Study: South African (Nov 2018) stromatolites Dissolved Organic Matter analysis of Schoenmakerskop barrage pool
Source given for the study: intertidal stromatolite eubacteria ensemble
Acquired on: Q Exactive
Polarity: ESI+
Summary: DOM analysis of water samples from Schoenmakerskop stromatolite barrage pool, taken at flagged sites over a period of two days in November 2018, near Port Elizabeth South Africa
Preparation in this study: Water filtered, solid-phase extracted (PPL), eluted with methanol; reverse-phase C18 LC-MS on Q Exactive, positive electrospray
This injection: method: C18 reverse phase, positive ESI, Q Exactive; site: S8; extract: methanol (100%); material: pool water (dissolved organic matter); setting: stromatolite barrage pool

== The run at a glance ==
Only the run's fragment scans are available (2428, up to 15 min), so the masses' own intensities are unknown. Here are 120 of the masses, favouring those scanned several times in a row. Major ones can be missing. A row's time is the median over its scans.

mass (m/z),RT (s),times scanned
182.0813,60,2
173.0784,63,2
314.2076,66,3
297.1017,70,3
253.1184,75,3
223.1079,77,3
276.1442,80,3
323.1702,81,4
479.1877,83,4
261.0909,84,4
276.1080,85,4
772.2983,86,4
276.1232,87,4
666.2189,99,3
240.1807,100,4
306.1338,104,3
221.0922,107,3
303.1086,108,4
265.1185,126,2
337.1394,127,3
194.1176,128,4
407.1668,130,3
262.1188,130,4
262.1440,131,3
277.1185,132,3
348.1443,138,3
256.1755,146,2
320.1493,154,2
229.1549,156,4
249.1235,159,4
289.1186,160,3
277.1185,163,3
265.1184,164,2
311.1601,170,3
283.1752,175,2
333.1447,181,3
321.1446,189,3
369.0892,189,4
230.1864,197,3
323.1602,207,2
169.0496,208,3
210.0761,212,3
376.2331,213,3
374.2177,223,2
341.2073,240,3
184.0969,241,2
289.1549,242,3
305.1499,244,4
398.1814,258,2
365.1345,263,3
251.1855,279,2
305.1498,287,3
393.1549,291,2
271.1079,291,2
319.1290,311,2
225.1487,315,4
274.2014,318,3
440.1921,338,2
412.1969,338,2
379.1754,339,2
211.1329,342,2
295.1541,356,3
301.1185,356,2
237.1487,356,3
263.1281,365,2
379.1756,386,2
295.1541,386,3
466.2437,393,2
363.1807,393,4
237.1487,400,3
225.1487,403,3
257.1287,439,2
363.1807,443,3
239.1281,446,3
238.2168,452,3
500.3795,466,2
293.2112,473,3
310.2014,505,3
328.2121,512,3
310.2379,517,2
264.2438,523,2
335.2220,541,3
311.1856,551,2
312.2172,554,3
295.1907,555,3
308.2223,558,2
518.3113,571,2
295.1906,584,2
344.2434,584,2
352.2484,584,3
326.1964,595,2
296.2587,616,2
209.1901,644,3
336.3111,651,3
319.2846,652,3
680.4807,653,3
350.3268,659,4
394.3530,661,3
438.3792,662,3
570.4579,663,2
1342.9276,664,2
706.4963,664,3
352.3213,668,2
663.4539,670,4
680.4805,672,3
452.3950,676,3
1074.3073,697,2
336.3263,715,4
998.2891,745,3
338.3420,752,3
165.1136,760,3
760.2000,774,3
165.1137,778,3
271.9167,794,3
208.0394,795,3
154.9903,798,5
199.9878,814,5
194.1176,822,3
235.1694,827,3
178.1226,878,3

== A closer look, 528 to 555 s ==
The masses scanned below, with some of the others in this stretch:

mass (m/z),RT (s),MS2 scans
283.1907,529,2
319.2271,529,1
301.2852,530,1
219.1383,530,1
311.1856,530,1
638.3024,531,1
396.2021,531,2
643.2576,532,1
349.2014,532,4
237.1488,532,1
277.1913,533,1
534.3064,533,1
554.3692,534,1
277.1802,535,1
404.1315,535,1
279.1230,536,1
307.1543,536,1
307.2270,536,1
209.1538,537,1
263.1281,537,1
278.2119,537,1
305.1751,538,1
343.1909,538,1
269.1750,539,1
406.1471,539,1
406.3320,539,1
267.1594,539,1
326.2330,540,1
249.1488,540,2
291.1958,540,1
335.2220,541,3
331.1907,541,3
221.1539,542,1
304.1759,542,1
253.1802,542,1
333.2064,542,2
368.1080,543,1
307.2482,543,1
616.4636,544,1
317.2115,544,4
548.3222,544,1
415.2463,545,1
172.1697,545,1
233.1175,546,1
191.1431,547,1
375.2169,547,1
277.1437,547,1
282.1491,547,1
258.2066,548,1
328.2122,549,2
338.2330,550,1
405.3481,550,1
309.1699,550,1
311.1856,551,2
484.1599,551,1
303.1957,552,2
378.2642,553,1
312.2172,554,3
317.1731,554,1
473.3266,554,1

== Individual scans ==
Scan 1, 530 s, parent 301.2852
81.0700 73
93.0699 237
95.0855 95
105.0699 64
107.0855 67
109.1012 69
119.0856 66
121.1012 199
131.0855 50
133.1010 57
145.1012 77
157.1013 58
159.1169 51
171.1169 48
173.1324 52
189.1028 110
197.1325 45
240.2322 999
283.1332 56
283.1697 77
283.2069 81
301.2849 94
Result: Best ion formula, uncertain: C17H37N2O2+. (p = 0.58).
Possible structures for C17H36N2O2 [M+H]+ (probability): 38% lauramidopropyl dimethylamine oxide, CCCCCCCCCCCC(=O)NCCC[N+](C)(C)[O-] | 62% not listed
Peaks: 301.2849 C17H37N2O2+ (precursor) | 240.2322 C15H30NO+ (loss of C2H7NO) | 159.1169 C12H15+ | 145.1012 C11H13+ | 131.0855 C10H11+ | 119.0856 C9H11+ | 109.1012 C8H13+ | 107.0855 C8H11+ | 105.0699 C8H9+ | 95.0855 C7H11+ | 93.0699 C7H9+ | 81.0700 C6H9+

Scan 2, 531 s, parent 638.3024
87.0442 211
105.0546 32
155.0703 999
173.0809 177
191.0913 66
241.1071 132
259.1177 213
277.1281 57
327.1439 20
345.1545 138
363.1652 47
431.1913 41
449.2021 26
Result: [M+NH4]+ of C28H44O15, probably CC(O)CC(=O)OC(C)CC(=O)OC(C)CC(=O)OC(C)CC(=O)OC(C)CC(=O)OC(C)CC(=O)OC(C)CC(=O)O. (p = 0.75).
Possible structures for C28H44O15 [M+NH4]+ (probability): 75% CC(O)CC(=O)OC(C)CC(=O)OC(C)CC(=O)OC(C)CC(=O)OC(C)CC(=O)OC(C)CC(=O)OC(C)CC(=O)O | 25% not listed
Peaks: 431.1913 C20H31O10+ | 363.1652 C16H27O9+ | 345.1545 C16H25O8+ | 277.1281 C12H21O7+ | 259.1177 C12H19O6+ | 241.1071 C12H17O5+ | 191.0913 C8H15O5+ | 173.0809 C8H13O4+ | 155.0703 C8H11O3+ | 87.0442 C4H7O2+

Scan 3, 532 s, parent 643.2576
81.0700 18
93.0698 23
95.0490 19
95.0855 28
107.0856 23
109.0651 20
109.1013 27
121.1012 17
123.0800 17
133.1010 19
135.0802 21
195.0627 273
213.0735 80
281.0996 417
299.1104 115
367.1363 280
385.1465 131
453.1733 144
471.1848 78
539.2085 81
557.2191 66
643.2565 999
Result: Elutes with scan 2, and together they fit one molecule, C28H44O15, as [M+NH4]+ there and [M+Na]+ here. [M+Na]+ of C28H44O15, probably CC(O)CC(=O)OC(C)CC(=O)OC(C)CC(=O)OC(C)CC(=O)OC(C)CC(=O)OC(C)CC(=O)OC(C)CC(=O)O. (p = 0.78).
Possible structures for C28H44O15 [M+Na]+ (probability): 78% CC(O)CC(=O)OC(C)CC(=O)OC(C)CC(=O)OC(C)CC(=O)OC(C)CC(=O)OC(C)CC(=O)OC(C)CC(=O)O | 22% not listed
Peaks: 643.2565 C28H44NaO15+ (precursor) | 557.2191 C24H38NaO13+ (loss of C4H6O2) | 539.2085 C24H36NaO12+ (loss of C4H8O3) | 453.1733 C20H30NaO10+ (loss of C8H14O5) | 385.1465 C16H26NaO9+ | 367.1363 C16H24NaO8+ | 299.1104 C12H20NaO7+ | 281.0996 C12H18NaO6+ | 213.0735 C8H14NaO5+ | 195.0627 C8H12NaO4+ | 135.0802 C9H11O+ | 123.0800 C8H11O+ | 109.1013 C8H13+ | 109.0651 C7H9O+ | 107.0856 C8H11+ | 95.0855 C7H11+ | 95.0490 C6H7O+ | 93.0698 C7H9+ | 81.0700 C6H9+

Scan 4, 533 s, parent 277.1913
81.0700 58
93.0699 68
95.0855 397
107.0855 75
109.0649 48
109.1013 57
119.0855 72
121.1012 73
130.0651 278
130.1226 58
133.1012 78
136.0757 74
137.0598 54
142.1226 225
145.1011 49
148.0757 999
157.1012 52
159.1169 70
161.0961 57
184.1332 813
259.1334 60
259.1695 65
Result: C16H25N2O2+; most likely C16H24N2O2 as [M+H]+. No structure assigned. (p = 0.81).
Peaks: 184.1332 C10H18NO2+ (loss of C6H7N) | 161.0961 C11H13O+ (loss of C5H12N2O) | 159.1169 C12H15+ (loss of C4H10N2O2) | 157.1012 C12H13+ (loss of C4H12N2O2) | 148.0757 C9H10NO+ (loss of C7H15NO) | 145.1011 C11H13+ (loss of C5H12N2O2) | 142.1226 C8H16NO+ (loss of C8H9NO) | 137.0598 C8H9O2+ (loss of C8H16N2) | 136.0757 C8H10NO+ (loss of C8H15NO) | 130.1226 C7H16NO+ (loss of C9H9NO) | 130.0651 C9H8N+ (loss of C7H17NO2) | 119.0855 C9H11+ (loss of C7H14N2O2) | 109.1013 C8H13+ (loss of C8H12N2O2) | 109.0649 C7H9O+ (loss of C9H16N2O) | 107.0855 C8H11+ (loss of C8H14N2O2) | 95.0855 C7H11+ (loss of C9H14N2O2) | 93.0699 C7H9+ (loss of C9H16N2O2) | 81.0700 C6H9+ (loss of C10H16N2O2)

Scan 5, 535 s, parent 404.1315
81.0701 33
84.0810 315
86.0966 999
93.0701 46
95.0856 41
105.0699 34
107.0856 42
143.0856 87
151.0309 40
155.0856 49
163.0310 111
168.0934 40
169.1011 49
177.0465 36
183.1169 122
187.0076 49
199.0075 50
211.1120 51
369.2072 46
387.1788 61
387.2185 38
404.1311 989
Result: Small ions: 143.0856 C11H11+, 86.0966 C5H12N+, 84.0810 C5H10N+. Commonly read as 86.0966 (leucine or isoleucine immonium), 84.0810 (lysine or pipecolate immonium), though other structures fit.

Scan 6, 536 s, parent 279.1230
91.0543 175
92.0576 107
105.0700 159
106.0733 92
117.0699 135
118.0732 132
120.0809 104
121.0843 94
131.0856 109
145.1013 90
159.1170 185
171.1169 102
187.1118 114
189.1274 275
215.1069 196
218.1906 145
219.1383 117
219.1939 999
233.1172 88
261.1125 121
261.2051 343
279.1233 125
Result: Precursor loses H2O to 261.1125, CH2O2 + H2O to 215.1069, C6H10O5 to 117.0699. Small ions: 171.1169 C13H15+, 159.1170 C12H15+, 145.1013 C11H13+, 131.0856 C10H11+, 120.0809 C8H10N+, 117.0699 C9H9+, 105.0700 C8H9+, 91.0543 C7H7+. Commonly read as 91.0543 (benzyl or tropylium), though other structures fit.

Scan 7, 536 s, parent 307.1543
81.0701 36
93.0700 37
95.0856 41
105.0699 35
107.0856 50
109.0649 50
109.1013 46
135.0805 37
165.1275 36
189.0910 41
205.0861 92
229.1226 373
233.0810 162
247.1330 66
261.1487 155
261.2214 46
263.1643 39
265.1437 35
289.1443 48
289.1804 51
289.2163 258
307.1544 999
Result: C17H23O5+; most likely C17H22O5 as [M+H]+. No structure assigned. (p = 0.80).
Peaks: 307.1544 C17H23O5+ (precursor) | 289.1443 C17H21O4+ (loss of H2O) | 265.1437 C15H21O4+ (loss of C2H2O) | 263.1643 C16H23O3+ (loss of CO2) | 261.1487 C16H21O3+ (loss of CH2O2) | 247.1330 C15H19O3+ (loss of C2H4O2) | 233.0810 C13H13O4+ (loss of C4H10O) | 229.1226 C15H17O2+ (loss of C2H6O3) | 205.0861 C12H13O3+ (loss of C5H10O2) | 189.0910 C12H13O2+ (loss of C5H10O3) | 165.1275 C11H17O+ (loss of C6H6O4) | 135.0805 C9H11O+ (loss of C8H12O4) | 109.1013 C8H13+ (loss of C9H10O5) | 109.0649 C7H9O+ (loss of C10H14O4) | 107.0856 C8H11+ | 105.0699 C8H9+ | 95.0856 C7H11+ | 93.0700 C7H9+ | 81.0701 C6H9+

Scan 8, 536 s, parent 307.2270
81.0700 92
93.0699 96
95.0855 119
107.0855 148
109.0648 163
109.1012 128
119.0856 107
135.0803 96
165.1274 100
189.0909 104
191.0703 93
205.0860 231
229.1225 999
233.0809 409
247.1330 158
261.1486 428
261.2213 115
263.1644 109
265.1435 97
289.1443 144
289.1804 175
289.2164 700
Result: Ion formula C19H31O3+; adduct and structure open. This scan alone may not settle the call.

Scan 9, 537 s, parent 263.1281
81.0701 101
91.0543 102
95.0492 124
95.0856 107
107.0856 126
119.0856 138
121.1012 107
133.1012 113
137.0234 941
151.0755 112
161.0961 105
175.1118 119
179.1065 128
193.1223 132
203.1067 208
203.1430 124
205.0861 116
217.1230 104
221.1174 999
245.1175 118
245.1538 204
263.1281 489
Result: Ion formula C15H19O4+; adduct and structure open. (p = 1.00).
Peaks: 263.1281 C15H19O4+ (precursor) | 245.1175 C15H17O3+ (loss of H2O) | 221.1174 C13H17O3+ (loss of C2H2O) | 217.1230 C14H17O2+ (loss of CH2O2) | 205.0861 C12H13O3+ (loss of C3H6O) | 203.1067 C13H15O2+ (loss of C2H4O2) | 193.1223 C12H17O2+ (loss of C3H2O2) | 179.1065 C11H15O2+ (loss of C4H4O2) | 175.1118 C12H15O+ (loss of C3H4O3) | 161.0961 C11H13O+ (loss of C4H6O3) | 151.0755 C9H11O2+ (loss of C6H8O2) | 137.0234 C7H5O3+ (loss of C8H14O) | 119.0856 C9H11+ (loss of C6H8O4) | 107.0856 C8H11+ (loss of C7H8O4) | 95.0856 C7H11+ (loss of C8H8O4) | 95.0492 C6H7O+ (loss of C9H12O3) | 91.0543 C7H7+ (loss of C8H12O4) | 81.0701 C6H9+ (loss of C9H10O4)

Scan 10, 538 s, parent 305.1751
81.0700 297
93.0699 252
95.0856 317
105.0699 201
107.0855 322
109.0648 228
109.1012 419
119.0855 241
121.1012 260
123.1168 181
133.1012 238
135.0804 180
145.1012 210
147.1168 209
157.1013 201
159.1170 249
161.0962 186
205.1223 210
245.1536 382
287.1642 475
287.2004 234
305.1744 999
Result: Ion formula C18H25O4+; adduct and structure open. (p = 1.00).
Peaks: 305.1744 C18H25O4+ (precursor) | 287.1642 C18H23O3+ (loss of H2O) | 245.1536 C16H21O2+ (loss of C2H4O2) | 205.1223 C13H17O2+ (loss of C5H8O2) | 161.0962 C11H13O+ (loss of C7H12O3) | 159.1170 C12H15+ (loss of C6H10O4) | 157.1013 C12H13+ (loss of C6H12O4) | 147.1168 C11H15+ (loss of C7H10O4) | 145.1012 C11H13+ (loss of C7H12O4) | 135.0804 C9H11O+ (loss of C9H14O3) | 123.1168 C9H15+ (loss of C9H10O4) | 119.0855 C9H11+ (loss of C9H14O4) | 109.1012 C8H13+ (loss of C10H12O4) | 109.0648 C7H9O+ (loss of C11H16O3) | 107.0855 C8H11+ (loss of C10H14O4) | 105.0699 C8H9+ | 95.0856 C7H11+ | 93.0699 C7H9+ | 81.0700 C6H9+

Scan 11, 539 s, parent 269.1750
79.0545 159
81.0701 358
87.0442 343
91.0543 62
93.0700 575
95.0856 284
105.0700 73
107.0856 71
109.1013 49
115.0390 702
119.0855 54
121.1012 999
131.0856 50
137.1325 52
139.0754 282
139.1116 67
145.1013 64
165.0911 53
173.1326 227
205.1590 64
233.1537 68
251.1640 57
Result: Ion formula C15H25O4+; adduct and structure open. (p = 0.99).
Peaks: 251.1640 C15H23O3+ (loss of H2O) | 233.1537 C15H21O2+ (loss of 2 H2O) | 205.1590 C14H21O+ (loss of CH2O2 + H2O) | 173.1326 C13H17+ | 165.0911 C10H13O2+ (loss of C5H12O2) | 145.1013 C11H13+ | 139.1116 C9H15O+ (loss of C6H10O3) | 139.0754 C8H11O2+ (loss of C7H14O2) | 137.1325 C10H17+ (loss of C5H8O4) | 131.0856 C10H11+ | 119.0855 C9H11+ (loss of C6H14O4) | 115.0390 C5H7O3+ (loss of C10H18O) | 109.1013 C8H13+ (loss of C7H12O4) | 107.0856 C8H11+ (loss of C7H14O4) | 105.0700 C8H9+ (loss of C7H16O4) | 95.0856 C7H11+ (loss of C8H14O4) | 93.0700 C7H9+ (loss of C8H16O4) | 91.0543 C7H7+ (loss of C8H18O4) | 87.0442 C4H7O2+ (loss of C11H18O2) | 81.0701 C6H9+ (loss of C9H16O4) | 79.0545 C6H7+ (loss of C9H18O4)

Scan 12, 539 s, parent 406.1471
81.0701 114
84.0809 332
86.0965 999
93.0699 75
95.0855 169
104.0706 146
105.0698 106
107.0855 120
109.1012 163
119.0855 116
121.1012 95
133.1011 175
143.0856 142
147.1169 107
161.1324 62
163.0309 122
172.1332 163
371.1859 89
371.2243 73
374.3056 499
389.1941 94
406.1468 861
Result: Small ions: 172.1332 C9H18NO2+, 161.1324 C12H17+, 147.1169 C11H15+, 143.0856 C11H11+, 119.0855 C9H11+, 109.1012 C8H13+, 107.0855 C8H11+, 105.0698 C8H9+, 104.0706 C4H10NO2+, 95.0855 C7H11+, 93.0699 C7H9+, 86.0965 C5H12N+, 84.0809 C5H10N+, 81.0701 C6H9+. Commonly read as 86.0965 (leucine or isoleucine immonium), 84.0809 (lysine or pipecolate immonium), though other structures fit.

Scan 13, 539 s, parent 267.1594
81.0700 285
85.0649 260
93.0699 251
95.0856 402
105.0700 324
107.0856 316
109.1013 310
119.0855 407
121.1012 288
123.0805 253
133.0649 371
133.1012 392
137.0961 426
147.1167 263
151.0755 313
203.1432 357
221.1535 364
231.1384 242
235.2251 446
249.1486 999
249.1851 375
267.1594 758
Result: Ion formula C15H23O4+; adduct and structure open. (p = 1.00).
Possible structures (probability): 16% Dihydroartemisinin, CC1CCC2C(C)C(O)OC3OC4(C)CCC1C32OO4 as [M+H-H2O]+ | 9% Deoxyartemisinin, CC1CCC2C(C)C(=O)OC3OC4(C)CCC1C32O4 as [M+H]+ | 4% CC1=COC2OC3(C)CCC4C(C)CCC1C24OO3 as [M+H]+ | 71% not listed
Peaks: 267.1594 C15H23O4+ (precursor) | 249.1486 C15H21O3+ (loss of H2O) | 231.1384 C15H19O2+ (loss of 2 H2O) | 221.1535 C14H21O2+ (loss of CH2O2) | 203.1432 C14H19O+ (loss of CH2O2 + H2O) | 151.0755 C9H11O2+ (loss of C6H12O2) | 147.1167 C11H15+ (loss of C4H8O4) | 137.0961 C9H13O+ (loss of C6H10O3) | 133.0649 C9H9O+ (loss of C6H14O3) | 123.0805 C8H11O+ (loss of C7H12O3) | 119.0855 C9H11+ (loss of C6H12O4) | 109.1013 C8H13+ (loss of C7H10O4) | 107.0856 C8H11+ (loss of C7H12O4) | 105.0700 C8H9+ (loss of C7H14O4) | 95.0856 C7H11+ (loss of C8H12O4) | 93.0699 C7H9+ (loss of C8H14O4) | 85.0649 C5H9O+ (loss of C10H14O3) | 81.0700 C6H9+ (loss of C9H14O4)

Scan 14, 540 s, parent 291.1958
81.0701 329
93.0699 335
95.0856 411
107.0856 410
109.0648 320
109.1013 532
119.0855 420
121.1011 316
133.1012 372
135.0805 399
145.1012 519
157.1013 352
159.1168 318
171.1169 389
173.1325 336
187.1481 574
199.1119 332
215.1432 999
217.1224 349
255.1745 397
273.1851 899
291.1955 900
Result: Ion formula C18H27O3+; adduct and structure open. (p = 1.00).
Peaks: 291.1955 C18H27O3+ (precursor) | 273.1851 C18H25O2+ (loss of H2O) | 255.1745 C18H23O+ (loss of 2 H2O) | 217.1224 C14H17O2+ (loss of C4H10O) | 215.1432 C15H19O+ (loss of C3H8O2) | 187.1481 C14H19+ (loss of C4H8O3) | 173.1325 C13H17+ (loss of C5H10O3) | 171.1169 C13H15+ (loss of C5H12O3) | 159.1168 C12H15+ (loss of C6H12O3) | 157.1013 C12H13+ (loss of C6H14O3) | 145.1012 C11H13+ (loss of C7H14O3) | 135.0805 C9H11O+ (loss of C9H16O2) | 119.0855 C9H11+ (loss of C9H16O3) | 109.1013 C8H13+ (loss of C10H14O3) | 109.0648 C7H9O+ (loss of C11H18O2) | 107.0856 C8H11+ (loss of C10H16O3) | 95.0856 C7H11+ (loss of C11H16O3) | 93.0699 C7H9+ (loss of C11H18O3) | 81.0701 C6H9+

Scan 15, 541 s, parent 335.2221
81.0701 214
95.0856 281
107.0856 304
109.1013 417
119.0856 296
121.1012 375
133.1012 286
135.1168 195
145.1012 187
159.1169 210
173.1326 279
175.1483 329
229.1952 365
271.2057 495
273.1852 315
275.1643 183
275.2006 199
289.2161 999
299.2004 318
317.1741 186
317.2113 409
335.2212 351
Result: Level 3: related to the [M+H-2H2O]+ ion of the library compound, CC1CCC2(CO)C(C(=O)O)=CCCC2C1(C)CCC(CO)CCO, with +O (+15.9949 Da). Ion formula C20H31O4+. Treat the relationship as a lead only.
Peaks: 335.2212 C20H31O4+ (precursor) | 317.2113 C20H29O3+ (loss of H2O) | 299.2004 C20H27O2+ (loss of 2 H2O) | 289.2161 C19H29O2+ (loss of CH2O2) | 271.2057 C19H27O+ (loss of CH2O2 + H2O) | 229.1952 C17H25+ (loss of C3H6O4) | 175.1483 C13H19+ (loss of C7H12O4) | 173.1326 C13H17+ (loss of C7H14O4) | 159.1169 C12H15+ (loss of C8H16O4) | 145.1012 C11H13+ (loss of C9H18O4) | 135.1168 C10H15+ | 119.0856 C9H11+ | 109.1013 C8H13+ | 107.0856 C8H11+ | 95.0856 C7H11+ | 81.0701 C6H9+

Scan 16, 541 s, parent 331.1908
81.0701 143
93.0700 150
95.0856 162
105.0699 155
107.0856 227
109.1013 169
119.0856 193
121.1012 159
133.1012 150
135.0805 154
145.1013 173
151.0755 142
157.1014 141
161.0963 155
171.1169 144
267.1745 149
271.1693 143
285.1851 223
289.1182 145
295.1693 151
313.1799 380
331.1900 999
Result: Ion formula C20H27O4+; adduct and structure open. (p = 1.00).
Peaks: 331.1900 C20H27O4+ (precursor) | 313.1799 C20H25O3+ (loss of H2O) | 295.1693 C20H23O2+ (loss of 2 H2O) | 285.1851 C19H25O2+ (loss of CH2O2) | 271.1693 C18H23O2+ (loss of C2H4O2) | 267.1745 C19H23O+ (loss of CH2O2 + H2O) | 171.1169 C13H15+ (loss of C7H12O4) | 161.0963 C11H13O+ (loss of C9H14O3) | 157.1014 C12H13+ (loss of C8H14O4) | 151.0755 C9H11O2+ (loss of C11H16O2) | 145.1013 C11H13+ (loss of C9H14O4) | 135.0805 C9H11O+ (loss of C11H16O3) | 119.0856 C9H11+ | 109.1013 C8H13+ | 107.0856 C8H11+ | 105.0699 C8H9+ | 95.0856 C7H11+ | 93.0700 C7H9+ | 81.0701 C6H9+

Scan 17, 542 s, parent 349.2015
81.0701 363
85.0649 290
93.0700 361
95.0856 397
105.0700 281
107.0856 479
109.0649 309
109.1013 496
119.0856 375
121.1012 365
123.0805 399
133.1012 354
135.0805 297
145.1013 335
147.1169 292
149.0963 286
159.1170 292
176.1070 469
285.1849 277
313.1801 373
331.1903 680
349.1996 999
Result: Best ion formula, uncertain: C20H29O5+. (p = 0.64).
Peaks: 349.1996 C20H29O5+ (precursor) | 331.1903 C20H27O4+ (loss of H2O) | 313.1801 C20H25O3+ (loss of 2 H2O) | 285.1849 C19H25O2+ (loss of CH2O2 + H2O) | 159.1170 C12H15+ (loss of C8H14O5) | 149.0963 C10H13O+ | 147.1169 C11H15+ | 145.1013 C11H13+ | 135.0805 C9H11O+ | 123.0805 C8H11O+ | 119.0856 C9H11+ | 109.1013 C8H13+ | 109.0649 C7H9O+ | 107.0856 C8H11+ | 105.0700 C8H9+ | 95.0856 C7H11+ | 93.0700 C7H9+ | 85.0649 C5H9O+ | 81.0701 C6H9+

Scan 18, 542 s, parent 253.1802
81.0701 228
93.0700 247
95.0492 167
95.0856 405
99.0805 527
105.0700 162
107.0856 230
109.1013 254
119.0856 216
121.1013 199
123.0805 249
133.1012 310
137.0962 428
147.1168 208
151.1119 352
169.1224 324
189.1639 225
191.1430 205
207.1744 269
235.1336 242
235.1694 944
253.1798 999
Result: Ion formula C15H25O3+; adduct and structure open. (p = 1.00).
Peaks: 253.1798 C15H25O3+ (precursor) | 235.1694 C15H23O2+ (loss of H2O) | 207.1744 C14H23O+ (loss of CH2O2) | 191.1430 C13H19O+ (loss of C2H6O2) | 189.1639 C14H21+ (loss of CH2O2 + H2O) | 169.1224 C10H17O2+ (loss of C5H8O) | 151.1119 C10H15O+ (loss of C5H10O2) | 147.1168 C11H15+ (loss of C4H10O3) | 137.0962 C9H13O+ (loss of C6H12O2) | 123.0805 C8H11O+ (loss of C7H14O2) | 119.0856 C9H11+ (loss of C6H14O3) | 109.1013 C8H13+ (loss of C7H12O3) | 107.0856 C8H11+ (loss of C7H14O3) | 105.0700 C8H9+ (loss of C7H16O3) | 99.0805 C6H11O+ (loss of C9H14O2) | 95.0856 C7H11+ (loss of C8H14O3) | 95.0492 C6H7O+ (loss of C9H18O2) | 93.0700 C7H9+ (loss of C8H16O3) | 81.0701 C6H9+ (loss of C9H16O3)

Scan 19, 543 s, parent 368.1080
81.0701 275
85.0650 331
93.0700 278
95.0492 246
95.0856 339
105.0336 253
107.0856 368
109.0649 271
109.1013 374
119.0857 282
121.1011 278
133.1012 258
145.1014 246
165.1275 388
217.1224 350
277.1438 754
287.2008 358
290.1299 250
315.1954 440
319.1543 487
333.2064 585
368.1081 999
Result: C16H19FN3O4S+; most likely C16H18FN3O4S as [M+H]+. No structure assigned. This scan alone may not settle the call. (p = 0.73).
Possible structures for C16H18FN3O4S [M+H]+ (probability): 20% CC(C)c1nc(N(C)S(C)(=O)=O)nc(-c2ccc(F)cc2)c1C(=O)O | 80% not listed
Peaks: 368.1081 C16H19FN3O4S+ (precursor) | 290.1299 C15H17FN3O2+ (loss of CH2O2S) | 217.1224 C14H17O2+ (loss of C2H2FN3O2S) | 165.1275 C11H17O+ | 109.1013 C8H13+ | 109.0649 C7H9O+ | 107.0856 C8H11+ | 105.0336 C7H5O+ | 95.0856 C7H11+ | 95.0492 C6H7O+ | 85.0650 C5H9O+ | 81.0701 C6H9+

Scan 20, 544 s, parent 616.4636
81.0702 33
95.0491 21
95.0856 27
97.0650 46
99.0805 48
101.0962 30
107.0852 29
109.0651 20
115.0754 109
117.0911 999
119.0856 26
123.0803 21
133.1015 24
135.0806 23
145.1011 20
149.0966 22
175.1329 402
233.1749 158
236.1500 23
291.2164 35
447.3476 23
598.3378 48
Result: [M+NH4]+ of C30H62O11; best candidate, uncertain: PPG (10), CC(O)COC(C)COC(C)COC(C)COC(C)COC(C)COC(C)COC(C)COC(C)COC(C)CO. (p = 0.67).
Possible structures for C30H62O11 [M+NH4]+ (probability): 67% PPG (10), CC(O)COC(C)COC(C)COC(C)COC(C)COC(C)COC(C)COC(C)COC(C)COC(C)CO | 7% CC(O)COC(C)COC(C)COC(C)COC(C)COCC(C)OCC(C)OCC(C)OCC(C)OCC(C)O | 26% not listed
Peaks: 233.1749 C12H25O4+ | 175.1329 C9H19O3+ | 117.0911 C6H13O2+ | 115.0754 C6H11O2+ | 99.0805 C6H11O+ | 97.0650 C6H9O+

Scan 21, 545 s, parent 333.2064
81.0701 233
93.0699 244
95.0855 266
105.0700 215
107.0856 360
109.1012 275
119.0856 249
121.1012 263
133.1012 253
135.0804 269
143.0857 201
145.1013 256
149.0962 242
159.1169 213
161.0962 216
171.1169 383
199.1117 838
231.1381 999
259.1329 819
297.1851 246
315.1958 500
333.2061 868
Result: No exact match. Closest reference: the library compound, CC1CCC2(C)C(CO)=CCCC2C1(C)CCC(=CC(=O)O)CO ([M+H-H2O]+ 319.2268), shifted by +13.9793 (+O -H2). Ion formula C20H29O4+. The link is tentative.
Peaks: 333.2061 C20H29O4+ (precursor) | 315.1958 C20H27O3+ (loss of H2O) | 297.1851 C20H25O2+ (loss of 2 H2O) | 259.1329 C16H19O3+ (loss of C4H10O) | 231.1381 C15H19O2+ (loss of C5H10O2) | 199.1117 C14H15O+ (loss of C6H14O3) | 171.1169 C13H15+ (loss of C7H14O4) | 161.0962 C11H13O+ (loss of C9H16O3) | 159.1169 C12H15+ (loss of C8H14O4) | 149.0962 C10H13O+ (loss of C10H16O3) | 145.1013 C11H13+ (loss of C9H16O4) | 143.0857 C11H11+ (loss of C9H18O4) | 135.0804 C9H11O+ (loss of C11H18O3) | 119.0856 C9H11+ | 109.1012 C8H13+ | 107.0856 C8H11+ | 105.0700 C8H9+ | 95.0855 C7H11+ | 93.0699 C7H9+ | 81.0701 C6H9+

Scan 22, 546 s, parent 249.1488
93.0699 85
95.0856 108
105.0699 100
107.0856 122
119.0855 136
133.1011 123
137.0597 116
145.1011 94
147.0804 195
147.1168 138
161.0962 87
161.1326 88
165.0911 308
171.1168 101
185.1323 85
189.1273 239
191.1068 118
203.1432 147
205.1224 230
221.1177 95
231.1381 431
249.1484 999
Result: Ion formula C15H21O3+; adduct and structure open. (p = 1.00).
Peaks: 249.1484 C15H21O3+ (precursor) | 231.1381 C15H19O2+ (loss of H2O) | 221.1177 C13H17O3+ (loss of C2H4) | 205.1224 C13H17O2+ (loss of C2H4O) | 203.1432 C14H19O+ (loss of CH2O2) | 191.1068 C12H15O2+ (loss of C3H6O) | 189.1273 C13H17O+ (loss of C2H4O2) | 185.1323 C14H17+ (loss of CH2O2 + H2O) | 171.1168 C13H15+ (loss of C2H6O3) | 165.0911 C10H13O2+ (loss of C5H8O) | 161.1326 C12H17+ (loss of C3H4O3) | 161.0962 C11H13O+ (loss of C4H8O2) | 147.1168 C11H15+ (loss of C4H6O3) | 147.0804 C10H11O+ (loss of C5H10O2) | 145.1011 C11H13+ (loss of C4H8O3) | 137.0597 C8H9O2+ (loss of C7H12O) | 119.0855 C9H11+ (loss of C6H10O3) | 107.0856 C8H11+ (loss of C7H10O3) | 105.0699 C8H9+ (loss of C7H12O3) | 95.0856 C7H11+ (loss of C8H10O3) | 93.0699 C7H9+ (loss of C8H12O3)

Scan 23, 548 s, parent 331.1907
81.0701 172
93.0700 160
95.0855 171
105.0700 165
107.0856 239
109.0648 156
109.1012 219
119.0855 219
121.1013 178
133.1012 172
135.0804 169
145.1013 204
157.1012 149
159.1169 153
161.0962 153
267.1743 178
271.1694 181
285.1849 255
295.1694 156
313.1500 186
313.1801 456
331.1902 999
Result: Ion formula C20H27O4+; adduct and structure open. (p = 1.00).
Possible structures for C20H26O4 [M+H]+ (probability): 15% Sarcostolide C, CC1=CC(=O)CC2=CC(OC2=O)C(C(C)C)CC(=O)C(C)=CCC1 | 85% not listed
Peaks: 331.1902 C20H27O4+ (precursor) | 313.1801 C20H25O3+ (loss of H2O) | 295.1694 C20H23O2+ (loss of 2 H2O) | 285.1849 C19H25O2+ (loss of CH2O2) | 271.1694 C18H23O2+ (loss of C2H4O2) | 267.1743 C19H23O+ (loss of CH2O2 + H2O) | 161.0962 C11H13O+ (loss of C9H14O3) | 159.1169 C12H15+ (loss of C8H12O4) | 157.1012 C12H13+ (loss of C8H14O4) | 145.1013 C11H13+ (loss of C9H14O4) | 135.0804 C9H11O+ (loss of C11H16O3) | 119.0855 C9H11+ | 109.1012 C8H13+ | 109.0648 C7H9O+ | 107.0856 C8H11+ | 105.0700 C8H9+ | 95.0855 C7H11+ | 93.0700 C7H9+ | 81.0701 C6H9+

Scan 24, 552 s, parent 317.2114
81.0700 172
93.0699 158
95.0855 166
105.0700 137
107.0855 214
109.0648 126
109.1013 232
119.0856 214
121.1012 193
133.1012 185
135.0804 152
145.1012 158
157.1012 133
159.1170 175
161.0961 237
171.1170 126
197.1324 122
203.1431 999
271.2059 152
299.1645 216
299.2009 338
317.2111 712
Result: Ion formula C20H29O3+; adduct and structure open. (p = 1.00).
Peaks: 317.2111 C20H29O3+ (precursor) | 299.2009 C20H27O2+ (loss of H2O) | 271.2059 C19H27O+ (loss of CH2O2) | 203.1431 C14H19O+ (loss of C6H10O2) | 197.1324 C15H17+ (loss of C5H12O3) | 171.1170 C13H15+ (loss of C7H14O3) | 161.0961 C11H13O+ (loss of C9H16O2) | 159.1170 C12H15+ (loss of C8H14O3) | 157.1012 C12H13+ (loss of C8H16O3) | 145.1012 C11H13+ (loss of C9H16O3) | 135.0804 C9H11O+ (loss of C11H18O2) | 119.0856 C9H11+ (loss of C11H18O3) | 109.1013 C8H13+ | 109.0648 C7H9O+ | 107.0855 C8H11+ | 105.0700 C8H9+ | 95.0855 C7H11+ | 93.0699 C7H9+ | 81.0700 C6H9+

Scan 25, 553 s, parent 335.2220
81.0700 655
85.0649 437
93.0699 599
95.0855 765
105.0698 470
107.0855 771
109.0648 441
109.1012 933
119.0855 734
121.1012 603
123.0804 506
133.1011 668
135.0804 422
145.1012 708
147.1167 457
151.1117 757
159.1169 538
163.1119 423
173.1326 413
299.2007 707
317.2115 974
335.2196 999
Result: Level 3: related to the [M+H]+ ion of 6-Oxocativic acid, CC1=CC(=O)C2C(C)(C)CCCC2(C)C1CCC(C)CC(=O)O, with +O -H2 (+13.9793 Da). Ion C20H31O4+, neutral C20H30O4. Treat the relationship as a lead only.
Peaks: 335.2196 C20H31O4+ (precursor) | 317.2115 C20H29O3+ (loss of H2O) | 299.2007 C20H27O2+ (loss of 2 H2O) | 173.1326 C13H17+ (loss of C7H14O4) | 163.1119 C11H15O+ (loss of C9H16O3) | 159.1169 C12H15+ (loss of C8H16O4) | 151.1117 C10H15O+ (loss of C10H16O3) | 147.1167 C11H15+ (loss of C9H16O4) | 145.1012 C11H13+ (loss of C9H18O4) | 135.0804 C9H11O+ | 123.0804 C8H11O+ | 119.0855 C9H11+ | 109.1012 C8H13+ | 109.0648 C7H9O+ | 107.0855 C8H11+ | 105.0698 C8H9+ | 95.0855 C7H11+ | 93.0699 C7H9+ | 81.0700 C6H9+

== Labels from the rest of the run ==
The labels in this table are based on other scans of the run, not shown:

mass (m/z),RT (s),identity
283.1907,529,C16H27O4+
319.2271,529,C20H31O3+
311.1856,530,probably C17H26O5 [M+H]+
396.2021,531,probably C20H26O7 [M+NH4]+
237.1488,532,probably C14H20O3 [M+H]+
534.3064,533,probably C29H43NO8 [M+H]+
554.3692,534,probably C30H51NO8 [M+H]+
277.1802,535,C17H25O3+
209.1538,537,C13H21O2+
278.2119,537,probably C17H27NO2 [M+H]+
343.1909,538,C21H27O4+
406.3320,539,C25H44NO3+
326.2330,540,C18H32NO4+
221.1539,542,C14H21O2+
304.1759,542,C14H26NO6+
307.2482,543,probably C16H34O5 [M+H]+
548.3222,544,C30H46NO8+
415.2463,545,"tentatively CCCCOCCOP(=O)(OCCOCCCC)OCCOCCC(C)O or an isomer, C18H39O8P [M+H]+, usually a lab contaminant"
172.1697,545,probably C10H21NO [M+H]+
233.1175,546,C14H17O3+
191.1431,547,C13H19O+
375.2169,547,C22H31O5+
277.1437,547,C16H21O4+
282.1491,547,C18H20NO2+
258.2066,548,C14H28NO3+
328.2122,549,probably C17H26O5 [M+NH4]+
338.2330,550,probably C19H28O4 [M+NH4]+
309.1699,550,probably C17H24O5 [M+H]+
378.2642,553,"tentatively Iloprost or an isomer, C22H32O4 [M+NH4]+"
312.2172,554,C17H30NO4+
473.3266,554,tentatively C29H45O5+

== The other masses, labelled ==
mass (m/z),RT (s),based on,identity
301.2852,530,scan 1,tentatively C17H37N2O2+
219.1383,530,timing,probably [M+H-H2O]+ of the molecule that gives 237.1488 (C14H20O3)
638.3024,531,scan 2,"likely CC(O)CC(=O)OC(C)CC(=O)OC(C)CC(=O)OC(C)CC(=O)OC(C)CC(=O)OC(C)CC(=O)OC(C)CC(=O)O, C28H44O15 [M+NH4]+, usually a lab contaminant"
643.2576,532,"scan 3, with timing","probably [M+Na]+ of the molecule that gives 638.3024 (C28H44O15), usually a lab contaminant"
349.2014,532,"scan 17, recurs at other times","tentatively C20H29O5+ (perhaps background, or a peak's tail)"
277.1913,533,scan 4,probably C16H24N2O2 [M+H]+
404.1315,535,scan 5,unknown
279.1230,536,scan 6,unknown
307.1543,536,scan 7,probably C17H22O5 [M+H]+
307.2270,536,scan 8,probably C19H31O3+
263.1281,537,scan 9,C15H19O4+
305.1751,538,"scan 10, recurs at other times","C18H25O4+ (perhaps background, or a peak's tail)"
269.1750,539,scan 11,C15H25O4+
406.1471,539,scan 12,unknown
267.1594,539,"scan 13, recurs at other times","C15H23O4+ (perhaps background, or a peak's tail)"
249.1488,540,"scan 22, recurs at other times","C15H21O3+ (perhaps background, or a peak's tail)"
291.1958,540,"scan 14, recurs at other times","C18H27O3+ (perhaps background, or a peak's tail)"
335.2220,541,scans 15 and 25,probably C20H30O4 [M+H]+
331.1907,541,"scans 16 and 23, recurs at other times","C20H27O4+ (perhaps background, or a peak's tail)"
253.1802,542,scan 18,C15H25O3+
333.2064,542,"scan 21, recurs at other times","C20H29O4+ (perhaps background, or a peak's tail)"
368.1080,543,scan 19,probably C16H18FN3O4S [M+H]+
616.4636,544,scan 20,"tentatively PPG (10), C30H62O11 [M+NH4]+, usually a lab contaminant"
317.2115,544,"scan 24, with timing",probably [M+H-H2O]+ of the molecule that gives 335.2220 (C20H30O4)
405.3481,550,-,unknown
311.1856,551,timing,probably [M+H]+ of the molecule that gives 328.2122 (C17H26O5)
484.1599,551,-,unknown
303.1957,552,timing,probably [M+H-H2O]+ of the molecule that gives 338.2330 (C19H28O4)
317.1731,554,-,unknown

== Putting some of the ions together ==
- At 531 s, 2 masses probably come from one molecule, likely CC(O)CC(=O)OC(C)CC(=O)OC(C)CC(=O)OC(C)CC(=O)OC(C)CC(=O)OC(C)CC(=O)OC(C)CC(=O)O (C28H44O15), usually a lab contaminant: 638.3024 [M+NH4]+ and 643.2576 [M+Na]+.
- At 532 s, 2 masses probably come from one molecule, C14H20O3: 237.1488 [M+H]+ and 219.1383 [M+H-H2O]+.
- At 541 s, 2 masses probably come from one molecule, C20H30O4: 335.2220 [M+H]+ and 317.2115 [M+H-H2O]+.
- At 549 s, 2 masses probably come from one molecule, C17H26O5: 328.2122 [M+NH4]+ and 311.1856 [M+H]+.
- At 550 s, 2 masses probably come from one molecule, C19H28O4: 338.2330 [M+NH4]+ and 303.1957 [M+H-H2O]+.